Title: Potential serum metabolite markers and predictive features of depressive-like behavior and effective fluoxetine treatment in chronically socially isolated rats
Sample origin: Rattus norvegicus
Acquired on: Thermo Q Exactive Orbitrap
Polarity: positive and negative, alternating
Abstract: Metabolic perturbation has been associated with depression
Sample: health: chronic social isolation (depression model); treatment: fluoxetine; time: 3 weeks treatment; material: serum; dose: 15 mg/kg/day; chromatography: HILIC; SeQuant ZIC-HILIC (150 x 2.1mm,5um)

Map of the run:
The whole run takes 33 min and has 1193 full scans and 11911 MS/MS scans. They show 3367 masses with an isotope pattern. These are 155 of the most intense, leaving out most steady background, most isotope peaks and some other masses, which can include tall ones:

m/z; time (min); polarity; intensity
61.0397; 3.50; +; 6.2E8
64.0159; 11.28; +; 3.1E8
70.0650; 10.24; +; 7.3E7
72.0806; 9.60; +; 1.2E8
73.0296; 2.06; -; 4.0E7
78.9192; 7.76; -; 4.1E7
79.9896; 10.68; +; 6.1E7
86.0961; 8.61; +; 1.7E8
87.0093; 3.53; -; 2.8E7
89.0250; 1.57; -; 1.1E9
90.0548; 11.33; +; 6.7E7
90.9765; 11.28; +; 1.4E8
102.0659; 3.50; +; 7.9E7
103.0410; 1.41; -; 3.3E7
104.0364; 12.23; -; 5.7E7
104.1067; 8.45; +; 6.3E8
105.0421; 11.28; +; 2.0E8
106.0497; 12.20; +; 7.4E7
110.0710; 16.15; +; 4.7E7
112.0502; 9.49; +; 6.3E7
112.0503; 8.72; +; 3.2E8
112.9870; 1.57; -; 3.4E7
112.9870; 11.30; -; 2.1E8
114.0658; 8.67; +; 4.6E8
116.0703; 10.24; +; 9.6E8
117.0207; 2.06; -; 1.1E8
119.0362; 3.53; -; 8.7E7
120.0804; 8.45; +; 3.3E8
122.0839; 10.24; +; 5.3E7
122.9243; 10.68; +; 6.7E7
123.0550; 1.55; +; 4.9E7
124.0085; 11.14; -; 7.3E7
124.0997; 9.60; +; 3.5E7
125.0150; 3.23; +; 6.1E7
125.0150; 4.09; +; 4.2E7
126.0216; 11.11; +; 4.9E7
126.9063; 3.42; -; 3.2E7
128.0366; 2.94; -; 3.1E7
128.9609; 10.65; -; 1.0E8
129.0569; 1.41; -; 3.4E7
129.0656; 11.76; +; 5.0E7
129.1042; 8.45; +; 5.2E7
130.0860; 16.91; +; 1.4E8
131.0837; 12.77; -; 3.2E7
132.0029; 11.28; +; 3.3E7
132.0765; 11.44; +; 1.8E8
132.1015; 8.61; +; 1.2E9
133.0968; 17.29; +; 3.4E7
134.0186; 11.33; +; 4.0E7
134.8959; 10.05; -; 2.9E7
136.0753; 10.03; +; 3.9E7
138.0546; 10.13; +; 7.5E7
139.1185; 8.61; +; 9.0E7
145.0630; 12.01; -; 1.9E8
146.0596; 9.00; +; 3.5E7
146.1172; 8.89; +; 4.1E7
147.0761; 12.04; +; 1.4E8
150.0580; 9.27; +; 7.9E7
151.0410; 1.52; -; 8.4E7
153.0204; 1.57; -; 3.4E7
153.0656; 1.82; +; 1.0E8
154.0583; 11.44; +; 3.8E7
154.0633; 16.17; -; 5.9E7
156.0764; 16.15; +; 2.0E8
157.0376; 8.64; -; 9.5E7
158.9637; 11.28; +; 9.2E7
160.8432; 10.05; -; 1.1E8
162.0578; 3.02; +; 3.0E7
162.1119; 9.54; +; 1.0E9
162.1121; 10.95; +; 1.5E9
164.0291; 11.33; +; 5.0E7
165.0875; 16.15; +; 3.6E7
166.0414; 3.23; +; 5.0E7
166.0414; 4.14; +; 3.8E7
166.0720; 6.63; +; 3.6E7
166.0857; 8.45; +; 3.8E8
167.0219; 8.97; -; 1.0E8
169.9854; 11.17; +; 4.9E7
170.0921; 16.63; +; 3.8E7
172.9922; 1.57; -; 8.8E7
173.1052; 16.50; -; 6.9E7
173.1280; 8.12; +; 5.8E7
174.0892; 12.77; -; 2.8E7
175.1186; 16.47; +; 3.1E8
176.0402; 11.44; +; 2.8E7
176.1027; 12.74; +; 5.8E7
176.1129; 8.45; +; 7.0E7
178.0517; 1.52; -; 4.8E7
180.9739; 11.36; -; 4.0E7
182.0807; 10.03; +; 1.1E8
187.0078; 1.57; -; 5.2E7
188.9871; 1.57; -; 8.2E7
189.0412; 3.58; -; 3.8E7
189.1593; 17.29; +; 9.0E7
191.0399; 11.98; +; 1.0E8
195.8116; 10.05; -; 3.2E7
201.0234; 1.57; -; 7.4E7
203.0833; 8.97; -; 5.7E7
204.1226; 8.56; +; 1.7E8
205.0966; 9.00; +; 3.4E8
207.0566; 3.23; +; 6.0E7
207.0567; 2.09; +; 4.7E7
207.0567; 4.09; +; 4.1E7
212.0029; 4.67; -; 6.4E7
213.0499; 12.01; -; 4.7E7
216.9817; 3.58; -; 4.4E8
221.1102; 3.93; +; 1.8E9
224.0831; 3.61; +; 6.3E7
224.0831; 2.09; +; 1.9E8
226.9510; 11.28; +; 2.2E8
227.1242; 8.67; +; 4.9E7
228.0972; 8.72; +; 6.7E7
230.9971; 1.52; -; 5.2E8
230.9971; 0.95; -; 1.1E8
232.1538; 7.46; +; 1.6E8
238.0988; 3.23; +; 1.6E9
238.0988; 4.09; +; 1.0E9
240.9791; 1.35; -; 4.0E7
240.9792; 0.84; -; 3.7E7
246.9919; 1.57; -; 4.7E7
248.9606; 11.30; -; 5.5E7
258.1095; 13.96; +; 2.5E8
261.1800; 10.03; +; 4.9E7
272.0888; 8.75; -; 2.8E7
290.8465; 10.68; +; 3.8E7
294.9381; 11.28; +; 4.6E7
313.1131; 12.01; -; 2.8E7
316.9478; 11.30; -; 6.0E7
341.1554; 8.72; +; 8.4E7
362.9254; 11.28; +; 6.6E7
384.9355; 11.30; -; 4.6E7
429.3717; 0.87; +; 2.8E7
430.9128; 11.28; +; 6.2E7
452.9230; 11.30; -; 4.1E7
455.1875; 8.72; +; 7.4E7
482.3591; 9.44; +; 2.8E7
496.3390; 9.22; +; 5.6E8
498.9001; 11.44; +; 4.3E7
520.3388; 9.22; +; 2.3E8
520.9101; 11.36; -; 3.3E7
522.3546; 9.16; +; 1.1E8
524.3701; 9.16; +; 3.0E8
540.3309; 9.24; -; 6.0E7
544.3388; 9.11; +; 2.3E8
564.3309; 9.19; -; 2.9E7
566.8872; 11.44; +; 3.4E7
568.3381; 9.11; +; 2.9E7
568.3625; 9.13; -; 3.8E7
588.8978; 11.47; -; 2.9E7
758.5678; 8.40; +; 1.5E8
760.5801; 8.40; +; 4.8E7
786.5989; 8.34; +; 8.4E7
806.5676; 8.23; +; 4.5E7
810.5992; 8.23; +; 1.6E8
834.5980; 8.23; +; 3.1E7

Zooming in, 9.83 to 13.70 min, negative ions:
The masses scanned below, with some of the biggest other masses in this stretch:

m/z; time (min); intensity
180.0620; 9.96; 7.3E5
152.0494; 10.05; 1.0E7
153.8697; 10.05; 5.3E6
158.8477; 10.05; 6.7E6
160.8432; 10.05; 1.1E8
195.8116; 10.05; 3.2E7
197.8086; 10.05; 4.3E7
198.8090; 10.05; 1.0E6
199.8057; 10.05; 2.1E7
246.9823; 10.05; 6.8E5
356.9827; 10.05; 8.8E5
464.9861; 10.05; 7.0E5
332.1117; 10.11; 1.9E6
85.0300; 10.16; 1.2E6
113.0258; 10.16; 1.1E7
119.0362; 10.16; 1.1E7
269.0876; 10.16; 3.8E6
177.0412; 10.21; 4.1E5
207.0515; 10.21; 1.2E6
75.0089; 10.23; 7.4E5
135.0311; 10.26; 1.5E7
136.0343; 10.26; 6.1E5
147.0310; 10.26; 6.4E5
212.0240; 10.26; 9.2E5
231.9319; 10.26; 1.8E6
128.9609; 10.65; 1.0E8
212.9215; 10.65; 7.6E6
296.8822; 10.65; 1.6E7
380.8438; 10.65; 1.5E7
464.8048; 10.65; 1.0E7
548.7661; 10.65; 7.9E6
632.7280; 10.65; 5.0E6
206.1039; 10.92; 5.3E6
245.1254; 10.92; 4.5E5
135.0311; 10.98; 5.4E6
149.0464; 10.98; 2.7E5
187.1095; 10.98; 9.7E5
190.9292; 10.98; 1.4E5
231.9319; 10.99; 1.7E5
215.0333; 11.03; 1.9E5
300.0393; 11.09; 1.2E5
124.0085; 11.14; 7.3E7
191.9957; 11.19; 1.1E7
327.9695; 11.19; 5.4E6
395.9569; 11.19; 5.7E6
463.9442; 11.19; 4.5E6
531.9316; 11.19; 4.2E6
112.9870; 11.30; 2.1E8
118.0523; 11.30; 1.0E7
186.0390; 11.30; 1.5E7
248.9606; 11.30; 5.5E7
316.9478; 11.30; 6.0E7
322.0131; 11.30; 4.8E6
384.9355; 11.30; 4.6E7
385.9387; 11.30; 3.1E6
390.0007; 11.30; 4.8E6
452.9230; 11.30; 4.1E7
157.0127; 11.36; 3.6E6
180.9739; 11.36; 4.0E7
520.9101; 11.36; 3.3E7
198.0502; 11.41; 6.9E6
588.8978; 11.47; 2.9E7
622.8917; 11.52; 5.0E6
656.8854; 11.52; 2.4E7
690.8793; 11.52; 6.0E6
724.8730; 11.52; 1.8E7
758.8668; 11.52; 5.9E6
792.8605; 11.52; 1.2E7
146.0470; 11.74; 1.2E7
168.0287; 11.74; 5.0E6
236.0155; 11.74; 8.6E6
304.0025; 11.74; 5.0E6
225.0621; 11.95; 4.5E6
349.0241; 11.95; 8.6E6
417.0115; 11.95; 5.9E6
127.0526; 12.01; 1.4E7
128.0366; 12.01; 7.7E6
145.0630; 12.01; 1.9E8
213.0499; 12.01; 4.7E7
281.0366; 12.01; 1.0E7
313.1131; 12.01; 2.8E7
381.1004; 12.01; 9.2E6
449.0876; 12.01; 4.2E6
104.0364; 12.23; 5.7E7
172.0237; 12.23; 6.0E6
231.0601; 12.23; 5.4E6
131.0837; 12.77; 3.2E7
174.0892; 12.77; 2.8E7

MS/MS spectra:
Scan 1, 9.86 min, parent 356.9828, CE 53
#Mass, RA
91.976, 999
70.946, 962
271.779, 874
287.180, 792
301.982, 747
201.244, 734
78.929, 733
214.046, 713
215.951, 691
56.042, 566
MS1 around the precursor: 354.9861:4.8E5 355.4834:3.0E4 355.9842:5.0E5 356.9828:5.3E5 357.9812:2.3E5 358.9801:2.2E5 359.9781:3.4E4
Reads as inorganic or metal-containing ion.

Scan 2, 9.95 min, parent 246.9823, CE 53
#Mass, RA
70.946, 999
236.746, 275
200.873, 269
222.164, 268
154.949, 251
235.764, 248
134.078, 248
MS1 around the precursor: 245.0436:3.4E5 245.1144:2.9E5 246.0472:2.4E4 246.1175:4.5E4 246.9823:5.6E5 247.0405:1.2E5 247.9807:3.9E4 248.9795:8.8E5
Reads as inorganic or metal-containing ion.

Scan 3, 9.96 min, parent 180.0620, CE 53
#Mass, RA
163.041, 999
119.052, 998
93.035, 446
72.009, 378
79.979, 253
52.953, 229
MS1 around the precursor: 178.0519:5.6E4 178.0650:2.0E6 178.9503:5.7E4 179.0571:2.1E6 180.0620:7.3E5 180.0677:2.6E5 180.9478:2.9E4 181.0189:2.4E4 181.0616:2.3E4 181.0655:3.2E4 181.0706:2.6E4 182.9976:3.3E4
Formula: undetermined. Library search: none.

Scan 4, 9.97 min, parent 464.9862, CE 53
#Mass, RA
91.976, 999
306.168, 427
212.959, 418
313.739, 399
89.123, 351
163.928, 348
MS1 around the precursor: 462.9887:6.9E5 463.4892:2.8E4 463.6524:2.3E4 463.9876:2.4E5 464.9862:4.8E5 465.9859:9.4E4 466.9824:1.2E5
Reads as inorganic or metal-containing ion.

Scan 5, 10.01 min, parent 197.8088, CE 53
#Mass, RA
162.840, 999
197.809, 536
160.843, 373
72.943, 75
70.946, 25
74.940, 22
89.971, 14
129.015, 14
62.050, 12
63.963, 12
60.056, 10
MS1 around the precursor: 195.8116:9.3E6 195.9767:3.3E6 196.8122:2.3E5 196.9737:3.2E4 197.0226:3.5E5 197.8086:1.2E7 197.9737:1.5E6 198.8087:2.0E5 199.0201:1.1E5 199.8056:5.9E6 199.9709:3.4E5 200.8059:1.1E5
Reads as inorganic or metal-containing ion.

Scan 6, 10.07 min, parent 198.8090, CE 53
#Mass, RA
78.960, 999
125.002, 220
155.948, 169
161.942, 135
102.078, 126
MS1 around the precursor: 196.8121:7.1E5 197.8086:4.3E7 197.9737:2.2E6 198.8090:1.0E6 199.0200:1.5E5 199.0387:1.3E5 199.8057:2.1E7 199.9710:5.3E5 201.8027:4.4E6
Reads as inorganic or metal-containing ion.

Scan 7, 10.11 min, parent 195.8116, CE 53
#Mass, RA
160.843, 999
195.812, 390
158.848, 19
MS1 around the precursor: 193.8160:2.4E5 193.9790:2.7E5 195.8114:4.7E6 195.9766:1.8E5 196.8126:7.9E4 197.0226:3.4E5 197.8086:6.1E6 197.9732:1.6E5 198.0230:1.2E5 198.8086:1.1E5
Reads as inorganic or metal-containing ion.

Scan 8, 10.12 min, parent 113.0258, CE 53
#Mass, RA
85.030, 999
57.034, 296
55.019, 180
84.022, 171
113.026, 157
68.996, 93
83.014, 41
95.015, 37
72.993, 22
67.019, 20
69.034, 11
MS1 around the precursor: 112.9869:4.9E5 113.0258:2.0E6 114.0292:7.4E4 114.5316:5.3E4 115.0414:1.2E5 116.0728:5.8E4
Formula: undetermined. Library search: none.

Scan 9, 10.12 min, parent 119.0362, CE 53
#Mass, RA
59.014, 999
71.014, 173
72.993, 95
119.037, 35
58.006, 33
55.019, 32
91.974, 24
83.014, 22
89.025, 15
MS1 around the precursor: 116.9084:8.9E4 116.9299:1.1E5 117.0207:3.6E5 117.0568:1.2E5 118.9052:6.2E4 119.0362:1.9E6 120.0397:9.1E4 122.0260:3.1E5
Best ion formula, uncertain: C5H3N4-. Another ion of the same compound would help confirm this. Much of the strong signal is not assigned to this ion.

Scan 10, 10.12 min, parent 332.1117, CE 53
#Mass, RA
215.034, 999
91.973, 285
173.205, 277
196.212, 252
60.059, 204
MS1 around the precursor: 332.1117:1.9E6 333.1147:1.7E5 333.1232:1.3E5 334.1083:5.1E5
Tentative formulas, best first: C18H19FNO2S- 0.42. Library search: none.

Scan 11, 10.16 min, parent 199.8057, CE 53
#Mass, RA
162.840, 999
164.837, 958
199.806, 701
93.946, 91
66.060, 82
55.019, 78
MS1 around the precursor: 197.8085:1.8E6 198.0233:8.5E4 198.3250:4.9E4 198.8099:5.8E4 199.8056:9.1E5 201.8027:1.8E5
Reads as inorganic or metal-containing ion.

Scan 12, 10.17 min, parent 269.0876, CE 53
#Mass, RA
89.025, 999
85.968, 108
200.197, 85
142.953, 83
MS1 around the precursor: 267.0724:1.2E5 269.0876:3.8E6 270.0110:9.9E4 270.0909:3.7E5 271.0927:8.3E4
Precursor loses C6H12O6 to 89.025. Best ion formula, uncertain: C9H17O9-.

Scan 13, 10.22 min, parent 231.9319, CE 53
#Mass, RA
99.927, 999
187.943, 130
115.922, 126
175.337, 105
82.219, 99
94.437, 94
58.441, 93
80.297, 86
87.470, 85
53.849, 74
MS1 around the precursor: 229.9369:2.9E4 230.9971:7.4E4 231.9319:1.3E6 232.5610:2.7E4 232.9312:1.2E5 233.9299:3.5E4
Reads as inorganic or metal-containing ion.

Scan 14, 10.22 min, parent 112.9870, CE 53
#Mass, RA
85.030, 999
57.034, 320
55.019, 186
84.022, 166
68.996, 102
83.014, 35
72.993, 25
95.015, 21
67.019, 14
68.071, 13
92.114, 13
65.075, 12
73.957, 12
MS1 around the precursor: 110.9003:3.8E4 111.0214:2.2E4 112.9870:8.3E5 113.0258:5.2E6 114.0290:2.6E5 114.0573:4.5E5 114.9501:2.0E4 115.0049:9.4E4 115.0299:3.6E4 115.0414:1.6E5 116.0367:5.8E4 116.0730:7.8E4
Formula: undetermined. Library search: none. The spectrum may be mixed.

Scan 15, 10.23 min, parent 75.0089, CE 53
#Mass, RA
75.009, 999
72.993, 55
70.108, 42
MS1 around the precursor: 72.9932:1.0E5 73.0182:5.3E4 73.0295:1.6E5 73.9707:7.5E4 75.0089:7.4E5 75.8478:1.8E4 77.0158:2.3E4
Ion formula C2H3O3-; adduct and structure open. A better scan would help confirm this.

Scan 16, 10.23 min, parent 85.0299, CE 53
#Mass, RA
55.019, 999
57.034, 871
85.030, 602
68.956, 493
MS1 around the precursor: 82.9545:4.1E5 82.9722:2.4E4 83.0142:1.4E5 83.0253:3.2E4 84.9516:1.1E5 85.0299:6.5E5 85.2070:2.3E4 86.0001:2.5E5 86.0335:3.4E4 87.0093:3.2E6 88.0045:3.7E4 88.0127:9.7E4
Precursor loses CO to 57.034, CH2O to 55.019. Likely formula C4H6O2 ([M-H]-, ion C4H5O2-).
Candidates for C4H6O2 [M-H]-, with the chance of each: Methacrylic acid, C=C(C)C(=O)O (0.25) | 3-methyl-2H-oxet-4-ol, CC1=C(O)OC1 (0.07) | Cyclopropane carboxylic acid, O=C(O)C1CC1 (0.07) | 1-(oxiran-2-yl)ethenol, C=C(O)C1CO1 (0.06) | other (0.55)

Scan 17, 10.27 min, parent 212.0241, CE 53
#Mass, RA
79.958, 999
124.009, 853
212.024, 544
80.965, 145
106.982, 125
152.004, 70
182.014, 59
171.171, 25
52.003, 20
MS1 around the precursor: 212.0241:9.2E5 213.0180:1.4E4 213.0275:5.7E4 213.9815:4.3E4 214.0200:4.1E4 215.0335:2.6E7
Likely calcium adduct ion: CaC7H10NO4-.

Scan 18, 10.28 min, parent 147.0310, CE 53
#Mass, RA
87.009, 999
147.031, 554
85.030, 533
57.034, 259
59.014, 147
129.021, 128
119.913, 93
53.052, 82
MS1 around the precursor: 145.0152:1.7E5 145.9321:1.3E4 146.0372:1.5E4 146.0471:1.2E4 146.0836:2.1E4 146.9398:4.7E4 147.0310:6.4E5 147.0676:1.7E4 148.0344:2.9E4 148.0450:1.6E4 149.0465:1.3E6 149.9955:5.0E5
Ion formula C5H7O5-; adduct and structure open.

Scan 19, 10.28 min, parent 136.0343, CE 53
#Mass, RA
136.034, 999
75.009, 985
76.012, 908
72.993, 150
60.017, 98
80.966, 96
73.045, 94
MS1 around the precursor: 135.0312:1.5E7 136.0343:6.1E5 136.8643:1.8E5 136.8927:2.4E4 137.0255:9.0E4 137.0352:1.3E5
Formula: undetermined. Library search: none.

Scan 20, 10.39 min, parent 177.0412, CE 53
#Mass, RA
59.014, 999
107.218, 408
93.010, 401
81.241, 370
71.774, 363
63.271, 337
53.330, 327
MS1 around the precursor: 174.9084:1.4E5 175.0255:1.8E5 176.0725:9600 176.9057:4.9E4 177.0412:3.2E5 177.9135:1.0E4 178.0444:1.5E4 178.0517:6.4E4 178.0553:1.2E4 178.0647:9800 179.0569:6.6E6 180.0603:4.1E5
Best ion formula, uncertain: C7H5N4O2-. A better scan would help confirm this. Much of the strong signal is not assigned to this ion.

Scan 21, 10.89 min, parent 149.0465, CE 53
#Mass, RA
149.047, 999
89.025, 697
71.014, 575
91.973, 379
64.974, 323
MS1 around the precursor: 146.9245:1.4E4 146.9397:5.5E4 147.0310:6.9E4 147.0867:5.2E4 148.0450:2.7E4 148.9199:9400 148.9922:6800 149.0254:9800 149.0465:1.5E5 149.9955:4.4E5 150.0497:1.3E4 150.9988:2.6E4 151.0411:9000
Best ion formula, uncertain: C6H5N4O-.

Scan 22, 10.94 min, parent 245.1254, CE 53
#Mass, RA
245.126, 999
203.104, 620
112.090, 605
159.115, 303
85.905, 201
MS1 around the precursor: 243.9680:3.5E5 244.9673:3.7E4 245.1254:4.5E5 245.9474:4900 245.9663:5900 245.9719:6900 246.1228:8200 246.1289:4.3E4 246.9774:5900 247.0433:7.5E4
Likely formula C9H18N4O4 ([M-H]-, ion C9H17N4O4-). Likely class: Carboxylic acids and derivatives. A better scan would help confirm this.
Candidates for C9H18N4O4 [M-H]-, with the chance of each: Octopine, CC(NC(CCCNC(=N)N)C(=O)O)C(=O)O (0.20) | CC(O)C(=O)NC(CCCNC(=N)N)C(=O)O (in silico) (0.11) | 5-carbamimidamido-2-(2-carboxyethylamino)pentanoic acid, N=C(N)NCCCC(NCCC(=O)O)C(=O)O (0.06) | other (0.63)

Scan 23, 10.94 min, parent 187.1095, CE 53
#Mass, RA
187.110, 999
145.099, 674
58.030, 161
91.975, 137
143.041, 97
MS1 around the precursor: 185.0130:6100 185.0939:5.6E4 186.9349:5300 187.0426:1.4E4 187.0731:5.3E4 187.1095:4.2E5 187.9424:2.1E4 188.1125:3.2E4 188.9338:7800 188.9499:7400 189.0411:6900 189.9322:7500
Precursor loses C2H2O to 145.099. Likely formula C8H16N2O3 ([M-H]-, ion C8H15N2O3-).
Candidates for C8H16N2O3 [M-H]-, with the chance of each: N-alpha-acetyllysine, CC(=O)NC(CCCCN)C(=O)O (0.10) | other (0.90)

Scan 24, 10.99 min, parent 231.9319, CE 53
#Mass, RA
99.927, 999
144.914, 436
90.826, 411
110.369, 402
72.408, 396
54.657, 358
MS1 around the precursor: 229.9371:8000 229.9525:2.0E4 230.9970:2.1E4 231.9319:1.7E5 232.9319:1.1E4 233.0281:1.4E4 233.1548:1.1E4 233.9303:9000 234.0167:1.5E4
Reads as inorganic or metal-containing ion. A better scan would help confirm this.

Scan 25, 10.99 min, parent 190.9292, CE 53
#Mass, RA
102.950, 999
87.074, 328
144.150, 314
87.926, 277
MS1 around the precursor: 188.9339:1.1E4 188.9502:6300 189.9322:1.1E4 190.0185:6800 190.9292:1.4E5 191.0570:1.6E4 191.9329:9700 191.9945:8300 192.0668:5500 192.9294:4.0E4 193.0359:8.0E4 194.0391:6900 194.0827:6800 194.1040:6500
Reads as inorganic or metal-containing ion. A better scan would help confirm this.

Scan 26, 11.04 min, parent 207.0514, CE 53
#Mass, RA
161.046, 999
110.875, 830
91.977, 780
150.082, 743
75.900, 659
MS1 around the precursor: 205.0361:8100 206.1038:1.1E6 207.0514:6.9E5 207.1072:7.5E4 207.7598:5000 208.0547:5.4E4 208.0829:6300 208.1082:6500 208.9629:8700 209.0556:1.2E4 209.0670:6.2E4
Precursor loses CH2O2 to 161.046. Best ion formula, uncertain: C8H15O2S2-. Much of the strong signal is not assigned to this ion.

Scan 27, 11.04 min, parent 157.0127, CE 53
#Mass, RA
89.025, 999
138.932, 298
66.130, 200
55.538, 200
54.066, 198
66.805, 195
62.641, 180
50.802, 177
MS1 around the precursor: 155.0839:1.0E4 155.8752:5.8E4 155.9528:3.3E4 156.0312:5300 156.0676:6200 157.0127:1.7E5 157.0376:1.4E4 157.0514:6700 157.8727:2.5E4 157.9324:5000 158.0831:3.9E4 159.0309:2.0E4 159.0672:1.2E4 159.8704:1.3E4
Best ion formula, uncertain: C5H2N4NaO-. Another ion of the same compound would help confirm this. Much of the strong signal is not assigned to this ion.

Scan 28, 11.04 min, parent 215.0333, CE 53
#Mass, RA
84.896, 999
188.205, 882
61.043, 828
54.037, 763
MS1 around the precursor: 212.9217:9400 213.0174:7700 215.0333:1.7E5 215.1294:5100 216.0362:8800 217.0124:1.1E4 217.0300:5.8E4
Best ion formula, uncertain: C7H8ClN4O2-. Another ion of the same compound would help confirm this. Much of the strong signal is not assigned to this ion.

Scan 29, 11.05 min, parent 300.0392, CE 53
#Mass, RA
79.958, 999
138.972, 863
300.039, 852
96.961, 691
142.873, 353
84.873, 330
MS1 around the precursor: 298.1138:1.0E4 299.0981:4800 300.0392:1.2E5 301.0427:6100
Likely formula C8H15NO9S ([M-H]-, ion C8H14NO9S-).

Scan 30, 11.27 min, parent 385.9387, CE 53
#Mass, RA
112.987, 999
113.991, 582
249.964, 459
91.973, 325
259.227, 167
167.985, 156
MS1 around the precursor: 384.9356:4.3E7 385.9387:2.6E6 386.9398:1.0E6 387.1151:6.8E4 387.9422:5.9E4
Reads as inorganic or metal-containing ion.

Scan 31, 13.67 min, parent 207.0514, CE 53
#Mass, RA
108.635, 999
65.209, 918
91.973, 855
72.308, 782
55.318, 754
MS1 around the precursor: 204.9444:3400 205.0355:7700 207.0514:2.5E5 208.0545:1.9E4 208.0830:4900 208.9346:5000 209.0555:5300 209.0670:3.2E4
Best ion formula, uncertain: C7H11O7-. A better scan would help confirm this. Much of the strong signal is not assigned to this ion.

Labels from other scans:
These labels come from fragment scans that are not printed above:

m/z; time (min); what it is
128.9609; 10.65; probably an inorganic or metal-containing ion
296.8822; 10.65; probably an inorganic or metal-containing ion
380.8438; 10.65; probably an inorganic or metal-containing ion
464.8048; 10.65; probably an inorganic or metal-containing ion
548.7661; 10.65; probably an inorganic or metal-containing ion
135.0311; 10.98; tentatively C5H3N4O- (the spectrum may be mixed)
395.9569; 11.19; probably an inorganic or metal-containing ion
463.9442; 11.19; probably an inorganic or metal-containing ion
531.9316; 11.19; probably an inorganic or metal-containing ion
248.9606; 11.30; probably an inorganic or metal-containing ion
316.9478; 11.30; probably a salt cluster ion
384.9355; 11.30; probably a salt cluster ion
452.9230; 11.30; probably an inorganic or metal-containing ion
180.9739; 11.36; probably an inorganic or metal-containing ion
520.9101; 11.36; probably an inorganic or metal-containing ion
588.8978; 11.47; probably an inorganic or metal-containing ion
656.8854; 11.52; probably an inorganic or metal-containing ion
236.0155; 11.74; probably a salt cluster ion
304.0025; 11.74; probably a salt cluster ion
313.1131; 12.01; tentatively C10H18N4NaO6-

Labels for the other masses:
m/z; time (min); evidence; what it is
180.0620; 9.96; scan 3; unlabelled
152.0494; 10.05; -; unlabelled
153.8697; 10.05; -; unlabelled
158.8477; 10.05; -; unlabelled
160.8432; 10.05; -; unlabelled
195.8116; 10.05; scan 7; probably an inorganic or metal-containing ion
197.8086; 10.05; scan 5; probably an inorganic or metal-containing ion
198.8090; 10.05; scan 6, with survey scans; probably an isotope peak of 195.8116
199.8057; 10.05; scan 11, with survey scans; probably an isotope peak of 197.8086
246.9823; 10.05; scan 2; probably an inorganic or metal-containing ion
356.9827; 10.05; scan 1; probably an inorganic or metal-containing ion
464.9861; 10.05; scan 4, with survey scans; probably an isotope peak of 462.9890
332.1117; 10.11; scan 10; unlabelled
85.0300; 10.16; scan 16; probably C4H6O2 [M-H]-
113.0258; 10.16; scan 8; unlabelled
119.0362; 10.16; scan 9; tentatively C5H3N4- (the spectrum may be mixed)
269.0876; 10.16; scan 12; tentatively C9H17O9-
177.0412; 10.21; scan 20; tentatively C7H5N4O2- (the spectrum may be mixed)
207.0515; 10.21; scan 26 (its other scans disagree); tentatively C8H15O2S2- (the spectrum may be mixed)
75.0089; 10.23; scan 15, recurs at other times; probably C2H3O3- (perhaps background, or a peak's tail)
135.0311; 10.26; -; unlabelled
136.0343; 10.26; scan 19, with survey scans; probably an isotope peak of 135.0311
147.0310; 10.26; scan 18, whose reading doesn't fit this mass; unlabelled
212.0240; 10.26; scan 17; probably a calcium adduct ion
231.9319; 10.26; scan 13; probably an inorganic or metal-containing ion
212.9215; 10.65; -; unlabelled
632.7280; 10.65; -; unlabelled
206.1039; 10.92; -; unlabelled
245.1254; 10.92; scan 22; probably C9H18N4O4 [M-H]-
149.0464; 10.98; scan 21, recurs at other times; tentatively C6H5N4O- (perhaps background, or a peak's tail)
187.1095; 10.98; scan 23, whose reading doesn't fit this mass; unlabelled
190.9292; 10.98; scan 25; probably an inorganic or metal-containing ion
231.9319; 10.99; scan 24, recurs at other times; probably an inorganic or metal-containing ion (perhaps background, or a peak's tail)
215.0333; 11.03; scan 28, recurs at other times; tentatively C7H8ClN4O2- (the spectrum may be mixed) (perhaps background, or a peak's tail)
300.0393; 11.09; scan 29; probably C8H15NO9S [M-H]-
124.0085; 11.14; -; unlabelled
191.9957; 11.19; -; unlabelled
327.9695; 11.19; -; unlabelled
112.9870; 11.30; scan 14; unlabelled
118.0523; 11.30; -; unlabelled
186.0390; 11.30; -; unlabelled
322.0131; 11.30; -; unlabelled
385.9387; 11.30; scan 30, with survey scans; probably an isotope peak of 384.9355
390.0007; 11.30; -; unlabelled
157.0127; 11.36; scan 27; tentatively C5H2N4NaO- (the spectrum may be mixed)
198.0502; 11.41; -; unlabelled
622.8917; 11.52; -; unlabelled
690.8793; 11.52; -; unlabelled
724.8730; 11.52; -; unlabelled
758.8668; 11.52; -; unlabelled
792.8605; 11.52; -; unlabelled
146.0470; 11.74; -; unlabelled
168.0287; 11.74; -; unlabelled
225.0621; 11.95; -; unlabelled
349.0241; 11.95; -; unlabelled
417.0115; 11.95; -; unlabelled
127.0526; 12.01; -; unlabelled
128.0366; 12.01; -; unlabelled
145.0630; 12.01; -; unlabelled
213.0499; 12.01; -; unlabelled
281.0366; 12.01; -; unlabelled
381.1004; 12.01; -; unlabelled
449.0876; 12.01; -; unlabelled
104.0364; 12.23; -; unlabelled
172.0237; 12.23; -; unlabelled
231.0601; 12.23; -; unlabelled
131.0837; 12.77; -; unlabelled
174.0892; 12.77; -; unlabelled